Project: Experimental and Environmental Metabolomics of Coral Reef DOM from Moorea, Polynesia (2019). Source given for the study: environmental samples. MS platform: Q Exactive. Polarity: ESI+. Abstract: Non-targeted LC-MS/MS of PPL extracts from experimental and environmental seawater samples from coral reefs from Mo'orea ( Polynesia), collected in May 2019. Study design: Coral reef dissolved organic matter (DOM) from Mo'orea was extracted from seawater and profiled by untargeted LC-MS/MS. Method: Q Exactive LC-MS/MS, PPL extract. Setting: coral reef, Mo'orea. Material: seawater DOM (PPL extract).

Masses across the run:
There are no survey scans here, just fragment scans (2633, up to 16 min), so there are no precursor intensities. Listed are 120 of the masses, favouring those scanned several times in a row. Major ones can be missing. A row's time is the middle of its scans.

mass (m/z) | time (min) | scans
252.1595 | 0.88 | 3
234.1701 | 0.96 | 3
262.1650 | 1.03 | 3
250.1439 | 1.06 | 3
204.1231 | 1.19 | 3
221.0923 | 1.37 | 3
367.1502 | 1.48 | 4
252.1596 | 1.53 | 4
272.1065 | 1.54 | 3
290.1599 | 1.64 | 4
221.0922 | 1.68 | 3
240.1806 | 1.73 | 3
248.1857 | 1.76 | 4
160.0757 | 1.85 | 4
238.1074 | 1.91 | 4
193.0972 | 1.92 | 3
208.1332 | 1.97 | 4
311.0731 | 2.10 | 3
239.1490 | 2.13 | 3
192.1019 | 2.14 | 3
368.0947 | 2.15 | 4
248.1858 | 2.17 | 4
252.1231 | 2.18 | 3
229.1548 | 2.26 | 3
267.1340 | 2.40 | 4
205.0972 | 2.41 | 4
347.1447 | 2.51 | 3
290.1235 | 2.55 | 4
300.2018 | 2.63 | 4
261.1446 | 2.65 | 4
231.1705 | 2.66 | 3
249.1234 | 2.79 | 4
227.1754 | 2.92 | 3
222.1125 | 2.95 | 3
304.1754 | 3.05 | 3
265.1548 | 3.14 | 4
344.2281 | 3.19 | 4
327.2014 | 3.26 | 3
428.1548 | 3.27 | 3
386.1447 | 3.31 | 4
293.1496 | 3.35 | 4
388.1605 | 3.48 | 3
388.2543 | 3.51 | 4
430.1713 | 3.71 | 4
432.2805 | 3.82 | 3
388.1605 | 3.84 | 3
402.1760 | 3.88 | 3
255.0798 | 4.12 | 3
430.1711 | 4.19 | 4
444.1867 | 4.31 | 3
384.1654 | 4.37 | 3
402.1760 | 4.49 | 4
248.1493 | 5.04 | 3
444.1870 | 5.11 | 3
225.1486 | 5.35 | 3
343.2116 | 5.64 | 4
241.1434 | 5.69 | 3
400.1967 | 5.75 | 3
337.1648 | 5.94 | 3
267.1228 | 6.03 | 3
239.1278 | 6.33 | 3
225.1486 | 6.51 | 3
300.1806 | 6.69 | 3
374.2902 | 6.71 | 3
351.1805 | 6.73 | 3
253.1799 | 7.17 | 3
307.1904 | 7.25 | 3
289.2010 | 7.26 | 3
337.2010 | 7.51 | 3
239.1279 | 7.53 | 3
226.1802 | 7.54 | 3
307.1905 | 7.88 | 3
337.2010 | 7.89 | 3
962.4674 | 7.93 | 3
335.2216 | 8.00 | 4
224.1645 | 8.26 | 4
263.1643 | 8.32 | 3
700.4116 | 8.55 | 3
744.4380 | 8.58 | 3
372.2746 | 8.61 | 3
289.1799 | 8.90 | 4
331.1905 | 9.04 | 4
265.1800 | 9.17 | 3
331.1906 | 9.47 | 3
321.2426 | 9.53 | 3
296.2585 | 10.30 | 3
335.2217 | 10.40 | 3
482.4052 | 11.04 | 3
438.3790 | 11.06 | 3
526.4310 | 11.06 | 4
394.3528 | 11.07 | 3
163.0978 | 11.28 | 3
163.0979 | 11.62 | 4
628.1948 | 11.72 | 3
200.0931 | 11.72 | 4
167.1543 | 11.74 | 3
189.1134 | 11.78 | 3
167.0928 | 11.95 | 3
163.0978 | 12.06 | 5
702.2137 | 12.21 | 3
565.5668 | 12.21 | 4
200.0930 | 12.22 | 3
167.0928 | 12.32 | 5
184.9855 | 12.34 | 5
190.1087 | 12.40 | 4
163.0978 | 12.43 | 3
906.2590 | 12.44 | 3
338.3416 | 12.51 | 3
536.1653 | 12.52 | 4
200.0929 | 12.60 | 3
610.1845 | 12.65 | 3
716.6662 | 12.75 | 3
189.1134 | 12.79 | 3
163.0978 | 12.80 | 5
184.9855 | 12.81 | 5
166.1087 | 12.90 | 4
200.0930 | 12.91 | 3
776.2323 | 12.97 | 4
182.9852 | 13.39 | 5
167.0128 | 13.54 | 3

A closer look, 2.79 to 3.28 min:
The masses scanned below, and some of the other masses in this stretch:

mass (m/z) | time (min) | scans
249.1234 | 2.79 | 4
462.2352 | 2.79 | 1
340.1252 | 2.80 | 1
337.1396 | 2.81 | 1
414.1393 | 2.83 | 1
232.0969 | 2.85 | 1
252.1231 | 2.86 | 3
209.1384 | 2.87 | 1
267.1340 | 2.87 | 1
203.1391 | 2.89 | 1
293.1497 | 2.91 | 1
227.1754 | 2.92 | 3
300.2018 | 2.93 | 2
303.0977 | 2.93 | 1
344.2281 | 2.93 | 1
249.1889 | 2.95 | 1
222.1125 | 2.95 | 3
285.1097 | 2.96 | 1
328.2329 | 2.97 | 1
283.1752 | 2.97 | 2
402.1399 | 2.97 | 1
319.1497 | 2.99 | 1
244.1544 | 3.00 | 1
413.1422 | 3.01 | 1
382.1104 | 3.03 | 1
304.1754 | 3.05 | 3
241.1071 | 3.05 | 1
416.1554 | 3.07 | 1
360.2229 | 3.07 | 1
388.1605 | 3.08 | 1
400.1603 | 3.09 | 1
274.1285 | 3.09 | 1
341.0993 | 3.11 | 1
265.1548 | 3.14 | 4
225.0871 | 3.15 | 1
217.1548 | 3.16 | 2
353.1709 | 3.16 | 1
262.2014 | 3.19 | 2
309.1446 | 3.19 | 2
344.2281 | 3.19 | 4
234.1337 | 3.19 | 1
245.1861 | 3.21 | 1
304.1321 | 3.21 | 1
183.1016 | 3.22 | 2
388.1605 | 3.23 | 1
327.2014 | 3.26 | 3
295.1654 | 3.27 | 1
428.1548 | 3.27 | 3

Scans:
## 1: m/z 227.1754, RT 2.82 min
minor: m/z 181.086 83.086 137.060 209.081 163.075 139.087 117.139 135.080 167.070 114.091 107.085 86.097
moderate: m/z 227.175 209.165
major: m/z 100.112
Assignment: Ion formula C12H23N2O2+; adduct and structure open. Confidence 1.00.
Peak assignments: 83.086 = C6H11+ | 100.112 = C6H14N+ | 209.165 = C12H21N2O+ loss of H2O | 227.175 = C12H23N2O2+ (precursor)

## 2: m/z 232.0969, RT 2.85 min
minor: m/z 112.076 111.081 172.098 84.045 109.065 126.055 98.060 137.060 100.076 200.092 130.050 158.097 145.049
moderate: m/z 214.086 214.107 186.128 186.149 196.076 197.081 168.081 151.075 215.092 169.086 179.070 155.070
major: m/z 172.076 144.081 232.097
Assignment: Ion formula C13H14NO3+; adduct and structure open. Confidence 0.98.
Peak assignments: 84.045 = C4H6NO+ | 98.060 = C5H8NO+ | 100.076 = C5H10NO+ | 109.065 = C7H9O+ | 111.081 = C7H11O+ | 112.076 = C6H10NO+ | 126.055 = C6H8NO2+ | 130.050 = C5H8NO3+ | 137.060 = C8H9O2+ loss of C5H5NO | 144.081 = C10H10N+ loss of C3H4O3 | 151.075 = C9H11O2+ loss of C4H3NO | 155.070 = C8H11O3+ loss of C5H3N | 158.097 = C11H12N+ loss of C2H2O3 | 168.081 = C12H10N+ loss of CH2O2 + H2O | 172.076 = C11H10NO+ loss of C2H4O2 | 179.070 = C10H11O3+ loss of C3H3N | 196.076 = C13H10NO+ loss of 2 H2O | 214.086 = C13H12NO2+ loss of H2O | 232.097 = C13H14NO3+ (precursor)

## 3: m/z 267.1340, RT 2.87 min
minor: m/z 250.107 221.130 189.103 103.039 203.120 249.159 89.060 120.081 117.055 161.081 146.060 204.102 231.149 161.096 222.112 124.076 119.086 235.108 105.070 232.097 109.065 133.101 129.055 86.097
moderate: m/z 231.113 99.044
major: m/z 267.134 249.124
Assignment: Ion formula C13H19N2O4+; adduct and structure open. Confidence 0.99.
Peak assignments: 86.097 = C5H12N+ | 89.060 = C4H9O2+ | 99.044 = C5H7O2+ | 103.039 = C4H7O3+ | 105.070 = C8H9+ | 109.065 = C7H9O+ | 117.055 = C5H9O3+ | 119.086 = C9H11+ | 120.081 = C8H10N+ | 124.076 = C7H10NO+ | 129.055 = C6H9O3+ | 133.101 = C10H13+ | 146.060 = C9H8NO+ | 161.081 = C7H13O4+ | 161.096 = C11H13O+ | 189.103 = C11H13N2O+ loss of C2H6O3 | 204.102 = C12H14NO2+ loss of CH5NO2 | 231.113 = C13H15N2O2+ loss of 2 H2O | 232.097 = C13H14NO3+ loss of H2O + NH3 | 235.108 = C12H15N2O3+ loss of CH4O | 249.124 = C13H17N2O3+ loss of H2O | 250.107 = C13H16NO4+ loss of NH3 | 267.134 = C13H19N2O4+ (precursor)

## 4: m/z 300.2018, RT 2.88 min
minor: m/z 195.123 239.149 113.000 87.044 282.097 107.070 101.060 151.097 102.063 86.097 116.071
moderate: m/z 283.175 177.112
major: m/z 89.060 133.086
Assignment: C12H26O7, seen as [M+NH4]+; assigned to Hexaethylene glycol, OCCOCCOCCOCCOCCOCCO. Confidence 0.95. Class: Organooxygen compounds.
Chance of each structure for C12H26O7 [M+NH4]+: Hexaethylene glycol, OCCOCCOCCOCCOCCOCCO: 0.95 | none of these: 0.05
Peak assignments: 89.060 = C4H9O2+ | 133.086 = C6H13O3+ | 283.175 = C12H27O7+ loss of NH3

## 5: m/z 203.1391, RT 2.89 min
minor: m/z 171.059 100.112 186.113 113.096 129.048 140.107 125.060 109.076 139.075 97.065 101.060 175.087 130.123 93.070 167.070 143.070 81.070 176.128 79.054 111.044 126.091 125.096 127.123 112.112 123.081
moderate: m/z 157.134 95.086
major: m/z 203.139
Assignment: Ion formula C9H19N2O3+; adduct and structure open. Confidence 0.98.
Peak assignments: 79.054 = C6H7+ | 81.070 = C6H9+ | 93.070 = C7H9+ | 95.086 = C7H11+ | 97.065 = C6H9O+ | 100.112 = C6H14N+ | 101.060 = C5H9O2+ | 109.076 = C6H9N2+ | 111.044 = C6H7O2+ | 112.112 = C7H14N+ loss of C2H5NO3 | 113.096 = C7H13O+ loss of C2H6N2O2 | 123.081 = C8H11O+ | 125.060 = C7H9O2+ | 125.096 = C8H13O+ loss of CH6N2O2 | 126.091 = C7H12NO+ loss of C2H7NO2 | 127.123 = C7H15N2+ loss of C2H4O3 | 130.123 = C7H16NO+ loss of C2H3NO2 | 139.075 = C8H11O2+ | 140.107 = C8H14NO+ loss of CH5NO2 | 143.070 = C7H11O3+ loss of C2H8N2 | 157.134 = C8H17N2O+ loss of CH2O2 | 176.128 = C8H18NO3+ loss of HCN | 186.113 = C9H16NO3+ loss of NH3 | 203.139 = C9H19N2O3+ (precursor)

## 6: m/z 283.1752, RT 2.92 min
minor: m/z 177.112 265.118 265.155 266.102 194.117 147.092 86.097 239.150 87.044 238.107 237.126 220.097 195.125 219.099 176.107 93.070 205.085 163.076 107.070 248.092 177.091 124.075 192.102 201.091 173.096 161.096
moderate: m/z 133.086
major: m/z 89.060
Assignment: Comes out with scan 4, and the two masses fit one molecule, C12H26O7, as [M+NH4]+ there and [M+H]+ here. Likely Hexaethylene glycol, OCCOCCOCCOCCOCCOCCO (C12H26O7, [M+H]+). Confidence 0.83. Class: Organooxygen compounds.
Chance of each structure for C12H26O7 [M+H]+: Hexaethylene glycol, OCCOCCOCCOCCOCCOCCO: 0.83 | none of these: 0.17
Peak assignments: 89.060 = C4H9O2+ | 133.086 = C6H13O3+ | 177.112 = C8H17O4+

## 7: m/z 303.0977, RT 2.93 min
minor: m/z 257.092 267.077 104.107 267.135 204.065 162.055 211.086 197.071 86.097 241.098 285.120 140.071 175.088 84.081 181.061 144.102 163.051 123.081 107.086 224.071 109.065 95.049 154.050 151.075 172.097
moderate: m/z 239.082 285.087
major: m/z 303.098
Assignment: Ion formula C15H15N2O5+; adduct and structure open. Confidence 1.00.
Peak assignments: 162.055 = C9H8NO2+ | 197.071 = C12H9N2O+ | 204.065 = C11H10NO3+ loss of C4H5NO2 | 211.086 = C13H11N2O+ loss of C2H4O4 | 239.082 = C14H11N2O2+ loss of CH2O2 + H2O | 257.092 = C14H13N2O3+ loss of CH2O2 | 267.077 = C15H11N2O3+ loss of 2 H2O | 285.087 = C15H13N2O4+ loss of H2O | 303.098 = C15H15N2O5+ (precursor)

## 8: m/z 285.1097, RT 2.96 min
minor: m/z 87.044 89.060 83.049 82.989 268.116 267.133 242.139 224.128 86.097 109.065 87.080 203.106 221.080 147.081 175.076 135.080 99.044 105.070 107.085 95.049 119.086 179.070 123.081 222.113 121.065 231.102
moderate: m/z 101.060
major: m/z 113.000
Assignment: Best ion formula, uncertain: C12H22KO5+. This ion alone may not settle the call. Confidence 0.54.
Peak assignments: 101.060 = C5H9O2+ | 113.000 = C3H6KO2+

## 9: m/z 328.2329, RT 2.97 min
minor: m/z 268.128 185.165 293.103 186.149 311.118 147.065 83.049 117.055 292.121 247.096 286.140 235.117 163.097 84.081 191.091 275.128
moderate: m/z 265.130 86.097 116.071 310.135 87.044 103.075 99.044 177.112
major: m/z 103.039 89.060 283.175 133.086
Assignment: Likely formula C14H30O7 ([M+NH4]+, ion C14H34NO7+). Confidence 0.92. Class: Organooxygen compounds.
Peak assignments: 83.049 = C5H7O+ | 87.044 = C4H7O2+ | 89.060 = C4H9O2+ | 99.044 = C5H7O2+ | 103.039 = C4H7O3+ | 103.075 = C5H11O2+ | 117.055 = C5H9O3+ | 133.086 = C6H13O3+ | 147.065 = C6H11O4+ | 163.097 = C7H15O4+ | 177.112 = C8H17O4+ | 283.175 = C12H27O7+ loss of C2H7N

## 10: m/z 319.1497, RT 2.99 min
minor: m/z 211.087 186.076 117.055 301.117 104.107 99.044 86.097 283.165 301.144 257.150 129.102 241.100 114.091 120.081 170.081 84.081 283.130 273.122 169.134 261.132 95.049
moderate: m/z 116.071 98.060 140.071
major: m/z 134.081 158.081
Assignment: Best ion formula, uncertain: C13H23N2O7+. This ion alone may not settle the call. Confidence 0.53.
Peak assignments: 98.060 = C5H8NO+ | 116.071 = C5H10NO2+ | 117.055 = C5H9O3+ | 134.081 = C5H12NO3+ | 140.071 = C7H10NO2+ | 158.081 = C7H12NO3+ | 186.076 = C8H12NO4+

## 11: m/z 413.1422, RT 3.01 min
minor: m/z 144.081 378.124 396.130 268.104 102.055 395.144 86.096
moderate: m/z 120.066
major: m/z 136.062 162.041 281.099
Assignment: Level 2: N6-Threonylcarbamoyladenosine | C15H20N6O8 | [M+H]+ | CC(O)C(NC(=O)Nc1ncnc2c1ncn2C1OC(CO)C(O)C1O)C(=O)O. (Purine nucleosides).
Peak assignments: 102.055 = C4H8NO2+ | 120.066 = C4H10NO3+ | 136.062 = C5H6N5+ protonated adenine | 162.041 = C6H4N5O+ | 281.099 = C10H13N6O4+

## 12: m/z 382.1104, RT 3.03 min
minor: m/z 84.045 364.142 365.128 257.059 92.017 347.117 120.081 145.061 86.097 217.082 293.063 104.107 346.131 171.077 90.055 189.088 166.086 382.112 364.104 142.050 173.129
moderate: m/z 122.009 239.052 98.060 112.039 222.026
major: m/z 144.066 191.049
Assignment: Likely formula C13H23N3O6S2 ([M+H]+, ion C13H24N3O6S2+). Confidence 0.95. Class: Carboxylic acids and derivatives.
Peak assignments: 84.045 = C4H6NO+ | 86.097 = C5H12N+ | 92.017 = C2H6NOS+ | 98.060 = C5H8NO+ | 112.039 = C5H6NO2+ | 120.081 = C8H10N+ | 144.066 = C6H10NO3+ | 145.061 = C5H9N2O3+ | 191.049 = C6H11N2O3S+ | 222.026 = C7H12NO3S2+ | 239.052 = C7H15N2O3S2+ | 257.059 = C10H13N2O4S+ | 293.063 = C10H17N2O4S2+ loss of C3H7NO2 | 382.112 = C13H24N3O6S2+ (precursor)

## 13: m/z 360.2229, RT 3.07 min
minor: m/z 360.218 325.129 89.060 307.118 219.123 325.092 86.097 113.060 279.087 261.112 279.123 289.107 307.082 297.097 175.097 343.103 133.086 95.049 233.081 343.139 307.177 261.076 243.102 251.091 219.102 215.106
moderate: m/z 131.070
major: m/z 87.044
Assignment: Ion formula C14H34NO9+; adduct and structure open. This ion alone may not settle the call. Confidence 0.97.
Peak assignments: 86.097 = C5H12N+ | 87.044 = C4H7O2+ | 89.060 = C4H9O2+ | 95.049 = C6H7O+ | 113.060 = C6H9O2+ | 131.070 = C6H11O3+ | 133.086 = C6H13O3+ | 175.097 = C8H15O4+

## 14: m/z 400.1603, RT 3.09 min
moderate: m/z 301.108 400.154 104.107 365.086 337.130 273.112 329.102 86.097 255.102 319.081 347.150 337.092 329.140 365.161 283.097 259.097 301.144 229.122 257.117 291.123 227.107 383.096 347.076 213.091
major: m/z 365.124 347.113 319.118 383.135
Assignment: Ion formula C18H26NO9+; adduct and structure open. Confidence 1.00.
Peak assignments: 213.091 = C14H13O2+ | 227.107 = C15H15O2+ | 229.122 = C15H17O2+ | 255.102 = C16H15O3+ | 257.117 = C16H17O3+ | 259.097 = C15H15O4+ | 273.112 = C16H17O4+ | 283.097 = C17H15O4+ | 291.123 = C16H19O5+ | 301.108 = C17H17O5+ | 319.081 = C16H15O7+ | 319.118 = C17H19O6+ | 329.102 = C18H17O6+ | 337.092 = C16H17O8+ | 347.113 = C18H19O7+ loss of 2 H2O + NH3 | 365.124 = C18H21O8+ loss of H2O + NH3

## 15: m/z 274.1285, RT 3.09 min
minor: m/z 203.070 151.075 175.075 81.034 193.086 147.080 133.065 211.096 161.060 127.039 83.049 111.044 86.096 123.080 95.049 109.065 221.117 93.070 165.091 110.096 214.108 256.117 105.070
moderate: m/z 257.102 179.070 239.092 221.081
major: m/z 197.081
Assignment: Ion formula C12H20NO6+; adduct and structure open. Confidence 1.00.
Peak assignments: 81.034 = C5H5O+ | 151.075 = C9H11O2+ | 175.075 = C11H11O2+ | 179.070 = C10H11O3+ | 193.086 = C11H13O3+ | 197.081 = C10H13O4+ loss of C2H7NO2 | 203.070 = C12H11O3+ | 221.081 = C12H13O4+ loss of 2 H2O + NH3 | 239.092 = C12H15O5+ loss of H2O + NH3 | 257.102 = C12H17O6+ loss of NH3

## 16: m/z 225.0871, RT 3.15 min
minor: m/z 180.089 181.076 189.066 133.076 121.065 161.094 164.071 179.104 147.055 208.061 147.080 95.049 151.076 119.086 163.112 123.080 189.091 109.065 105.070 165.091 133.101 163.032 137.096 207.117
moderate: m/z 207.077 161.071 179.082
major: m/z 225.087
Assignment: Likely formula C10H12N2O4 ([M+H]+, ion C10H13N2O4+). Confidence 0.93.
Peak assignments: 95.049 = C6H7O+ | 119.086 = C9H11+ | 121.065 = C8H9O+ | 123.080 = C8H11O+ | 133.076 = C8H9N2+ loss of C2H4O4 | 147.055 = C8H7N2O+ loss of C2H6O3 | 151.076 = C9H11O2+ loss of CH2N2O2 | 161.071 = C9H9N2O+ loss of CH2O2 + H2O | 164.071 = C9H10NO2+ loss of CH3NO2 | 179.082 = C9H11N2O2+ loss of CH2O2 | 180.089 = C9H12N2O2+• | 189.066 = C10H9N2O2+ loss of 2 H2O | 207.077 = C10H11N2O3+ loss of H2O | 208.061 = C10H10NO4+ loss of NH3 | 225.087 = C10H13N2O4+ (precursor)

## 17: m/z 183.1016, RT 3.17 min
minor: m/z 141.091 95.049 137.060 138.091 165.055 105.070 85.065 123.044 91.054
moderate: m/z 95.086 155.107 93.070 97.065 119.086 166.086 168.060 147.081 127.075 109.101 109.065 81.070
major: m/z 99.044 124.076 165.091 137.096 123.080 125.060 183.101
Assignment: Ion formula C10H15O3+; adduct and structure open. Confidence 1.00.
Peak assignments: 81.070 = C6H9+ | 85.065 = C5H9O+ loss of C5H6O2 | 91.054 = C7H7+ loss of C3H8O3 | 93.070 = C7H9+ loss of C3H6O3 | 95.049 = C6H7O+ loss of C4H8O2 | 95.086 = C7H11+ loss of C3H4O3 | 97.065 = C6H9O+ loss of C4H6O2 | 99.044 = C5H7O2+ loss of C5H8O | 105.070 = C8H9+ loss of C2H6O3 | 109.065 = C7H9O+ loss of C3H6O2 | 109.101 = C8H13+ loss of C2H2O3 | 119.086 = C9H11+ loss of CH2O2 + H2O | 123.044 = C7H7O2+ loss of C3H8O | 123.080 = C8H11O+ loss of C2H4O2 | 125.060 = C7H9O2+ loss of C3H6O | 127.075 = C7H11O2+ loss of C3H4O | 137.060 = C8H9O2+ loss of C2H6O | 137.096 = C9H13O+ loss of CH2O2 | 141.091 = C8H13O2+ loss of C2H2O | 147.081 = C10H11O+ loss of 2 H2O | 155.107 = C9H15O2+ loss of CO | 165.091 = C10H13O2+ loss of H2O | 183.101 = C10H15O3+ (precursor)

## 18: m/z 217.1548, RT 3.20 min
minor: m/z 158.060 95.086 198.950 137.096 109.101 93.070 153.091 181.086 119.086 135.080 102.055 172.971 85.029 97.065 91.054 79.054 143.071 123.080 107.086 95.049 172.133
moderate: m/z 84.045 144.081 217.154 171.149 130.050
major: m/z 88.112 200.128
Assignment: Likely formula C10H20N2O3 ([M+H]+, ion C10H21N2O3+). Confidence 0.97.
Chance of each structure for C10H20N2O3 [M+H]+: 2-amino-5-oxo-5-(pentylamino)pentanoic acid, CCCCCNC(=O)CCC(N)C(=O)O: 0.17 | CC(C)CCNC(=O)CCC(N)C(=O)O (in silico): 0.08 | 2-amino-5-(2-methylbutylamino)-5-oxopentanoic acid, CCC(C)CNC(=O)CCC(N)C(=O)O (in silico): 0.05 | none of these: 0.70
Peak assignments: 84.045 = C4H6NO+ | 88.112 = C5H14N+ | 95.086 = C7H11+ | 130.050 = C5H8NO3+ loss of C5H13N | 171.149 = C9H19N2O+ loss of CH2O2 | 200.128 = C10H18NO3+ loss of NH3 | 217.154 = C10H21N2O3+ (precursor)

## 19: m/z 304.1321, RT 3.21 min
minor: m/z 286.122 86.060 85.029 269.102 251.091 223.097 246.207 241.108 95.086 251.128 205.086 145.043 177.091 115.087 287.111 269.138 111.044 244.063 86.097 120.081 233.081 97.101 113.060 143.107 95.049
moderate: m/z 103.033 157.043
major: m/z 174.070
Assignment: Likely formula C12H21N3O4S ([M+H]+, ion C12H22N3O4S+). Confidence 0.93.
Peak assignments: 85.029 = C4H5O2+ | 86.060 = C4H8NO+ | 103.033 = C3H7N2S+ | 157.043 = C6H9N2OS+ | 174.070 = C6H12N3OS+ | 286.122 = C12H20N3O3S+ loss of H2O

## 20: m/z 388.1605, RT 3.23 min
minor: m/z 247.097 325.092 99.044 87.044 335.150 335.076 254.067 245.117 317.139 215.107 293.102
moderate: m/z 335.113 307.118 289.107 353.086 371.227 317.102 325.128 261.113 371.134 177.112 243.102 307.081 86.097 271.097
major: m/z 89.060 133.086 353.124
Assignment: Ion formula C17H26NO9+; adduct and structure open. Confidence 1.00.
Peak assignments: 87.044 = C4H7O2+ | 89.060 = C4H9O2+ | 99.044 = C5H7O2+ | 133.086 = C6H13O3+ | 177.112 = C8H17O4+ | 215.107 = C14H15O2+ | 243.102 = C15H15O3+ | 245.117 = C15H17O3+ | 247.097 = C14H15O4+ | 261.113 = C15H17O4+ | 271.097 = C16H15O4+ | 289.107 = C16H17O5+ | 293.102 = C15H17O6+ | 307.081 = C15H15O7+ | 307.118 = C16H19O6+ | 317.102 = C17H17O6+ | 325.092 = C15H17O8+ | 325.128 = C16H21O7+ loss of CH5NO2 | 335.113 = C17H19O7+ loss of 2 H2O + NH3 | 353.124 = C17H21O8+ loss of H2O + NH3 | 371.134 = C17H23O9+ loss of NH3

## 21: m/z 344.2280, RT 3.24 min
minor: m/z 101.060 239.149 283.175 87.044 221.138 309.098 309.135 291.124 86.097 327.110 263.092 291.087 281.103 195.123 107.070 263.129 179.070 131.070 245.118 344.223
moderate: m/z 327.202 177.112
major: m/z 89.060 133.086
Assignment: C14H30O8, seen as [M+NH4]+; assigned to heptaethylene glycol, OCCOCCOCCOCCOCCOCCOCCO. Confidence 0.95.
Chance of each structure for C14H30O8 [M+NH4]+: heptaethylene glycol, OCCOCCOCCOCCOCCOCCOCCO: 0.95 | none of these: 0.05
Peak assignments: 89.060 = C4H9O2+ | 101.060 = C5H9O2+ | 133.086 = C6H13O3+ | 177.112 = C8H17O4+ | 327.202 = C14H31O8+ loss of NH3

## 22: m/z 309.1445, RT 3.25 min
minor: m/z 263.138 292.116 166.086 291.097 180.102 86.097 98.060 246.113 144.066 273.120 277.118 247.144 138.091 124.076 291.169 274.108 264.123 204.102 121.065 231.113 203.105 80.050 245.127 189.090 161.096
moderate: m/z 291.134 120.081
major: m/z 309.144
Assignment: Ion formula C15H21N2O5+; adduct and structure open. Confidence 1.00.
Peak assignments: 80.050 = C5H6N+ | 86.097 = C5H12N+ | 98.060 = C5H8NO+ | 120.081 = C8H10N+ | 121.065 = C8H9O+ | 124.076 = C7H10NO+ | 138.091 = C8H12NO+ | 144.066 = C6H10NO3+ | 161.096 = C11H13O+ | 166.086 = C9H12NO2+ | 180.102 = C10H14NO2+ | 189.090 = C12H13O2+ | 204.102 = C12H14NO2+ | 231.113 = C13H15N2O2+ loss of C2H6O3 | 246.113 = C14H16NO3+ loss of CH5NO2 | 247.144 = C14H19N2O2+ loss of CH2O3 | 263.138 = C14H19N2O3+ loss of CH2O2 | 264.123 = C14H18NO4+ loss of CH3NO | 274.108 = C15H16NO4+ loss of H2O + NH3 | 277.118 = C14H17N2O4+ loss of CH4O | 291.134 = C15H19N2O4+ loss of H2O | 309.144 = C15H21N2O5+ (precursor)

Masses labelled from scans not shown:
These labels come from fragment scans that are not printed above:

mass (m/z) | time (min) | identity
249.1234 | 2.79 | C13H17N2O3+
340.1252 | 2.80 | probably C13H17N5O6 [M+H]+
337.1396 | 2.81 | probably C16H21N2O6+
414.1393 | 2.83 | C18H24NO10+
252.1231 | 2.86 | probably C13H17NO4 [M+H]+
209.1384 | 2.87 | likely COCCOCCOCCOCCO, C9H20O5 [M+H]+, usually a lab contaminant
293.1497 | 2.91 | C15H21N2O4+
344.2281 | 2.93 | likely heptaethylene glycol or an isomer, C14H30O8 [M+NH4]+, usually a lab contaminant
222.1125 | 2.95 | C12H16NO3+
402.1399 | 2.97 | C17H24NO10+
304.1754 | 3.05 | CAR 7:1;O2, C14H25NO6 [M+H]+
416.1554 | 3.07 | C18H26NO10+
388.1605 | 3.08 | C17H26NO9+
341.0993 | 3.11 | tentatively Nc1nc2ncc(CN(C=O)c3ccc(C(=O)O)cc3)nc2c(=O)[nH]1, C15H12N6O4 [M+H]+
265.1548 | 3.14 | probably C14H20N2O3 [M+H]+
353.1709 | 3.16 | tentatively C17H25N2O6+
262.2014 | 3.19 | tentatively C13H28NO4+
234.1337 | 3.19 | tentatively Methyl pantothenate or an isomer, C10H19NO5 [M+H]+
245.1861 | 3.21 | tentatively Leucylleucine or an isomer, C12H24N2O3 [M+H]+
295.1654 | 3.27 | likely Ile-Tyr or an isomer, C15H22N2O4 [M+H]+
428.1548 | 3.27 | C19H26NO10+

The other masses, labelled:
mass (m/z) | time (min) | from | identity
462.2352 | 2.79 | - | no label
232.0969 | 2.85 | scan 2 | C13H14NO3+
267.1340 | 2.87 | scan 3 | C13H19N2O4+
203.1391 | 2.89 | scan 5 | C9H19N2O3+
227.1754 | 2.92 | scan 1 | C12H23N2O2+
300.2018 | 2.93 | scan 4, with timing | probably [M+NH4]+ of the molecule that gives 283.1752 (likely Hexaethylene glycol), usually a lab contaminant
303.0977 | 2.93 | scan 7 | C15H15N2O5+
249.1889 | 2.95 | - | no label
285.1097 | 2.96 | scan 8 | tentatively C12H22KO5+
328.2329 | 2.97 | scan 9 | probably C14H30O7 [M+NH4]+
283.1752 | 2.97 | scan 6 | likely Hexaethylene glycol, C12H26O7 [M+H]+, usually a lab contaminant
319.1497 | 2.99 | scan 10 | tentatively C13H23N2O7+
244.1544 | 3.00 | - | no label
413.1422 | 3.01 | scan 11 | putatively N6-Threonylcarbamoyladenosine, C15H20N6O8 [M+H]+
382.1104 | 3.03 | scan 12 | probably C13H23N3O6S2 [M+H]+
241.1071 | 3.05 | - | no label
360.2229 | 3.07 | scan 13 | probably C14H34NO9+
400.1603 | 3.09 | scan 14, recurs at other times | C18H26NO9+ (perhaps background, or a peak's tail)
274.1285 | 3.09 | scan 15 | C12H20NO6+
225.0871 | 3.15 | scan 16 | probably C10H12N2O4 [M+H]+
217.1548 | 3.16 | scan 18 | probably C10H20N2O3 [M+H]+
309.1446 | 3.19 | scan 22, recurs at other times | C15H21N2O5+ (perhaps background, or a peak's tail)
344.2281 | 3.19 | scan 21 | heptaethylene glycol, C14H30O8 [M+NH4]+, usually a lab contaminant
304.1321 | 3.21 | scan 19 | probably C12H21N3O4S [M+H]+
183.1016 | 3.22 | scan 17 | C10H15O3+
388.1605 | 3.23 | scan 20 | C17H26NO9+
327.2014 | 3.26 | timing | probably [M+H]+ of the molecule that gives 344.2281 (heptaethylene glycol), usually a lab contaminant

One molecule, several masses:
- At 2.97 min, 2 masses probably come from one molecule, likely Hexaethylene glycol (C12H26O7), usually a lab contaminant: 283.1752 [M+H]+ and 300.2018 [M+NH4]+.
- At 3.19 min, 2 masses probably come from one molecule, heptaethylene glycol (C14H30O8), usually a lab contaminant: 344.2281 [M+NH4]+ and 327.2014 [M+H]+.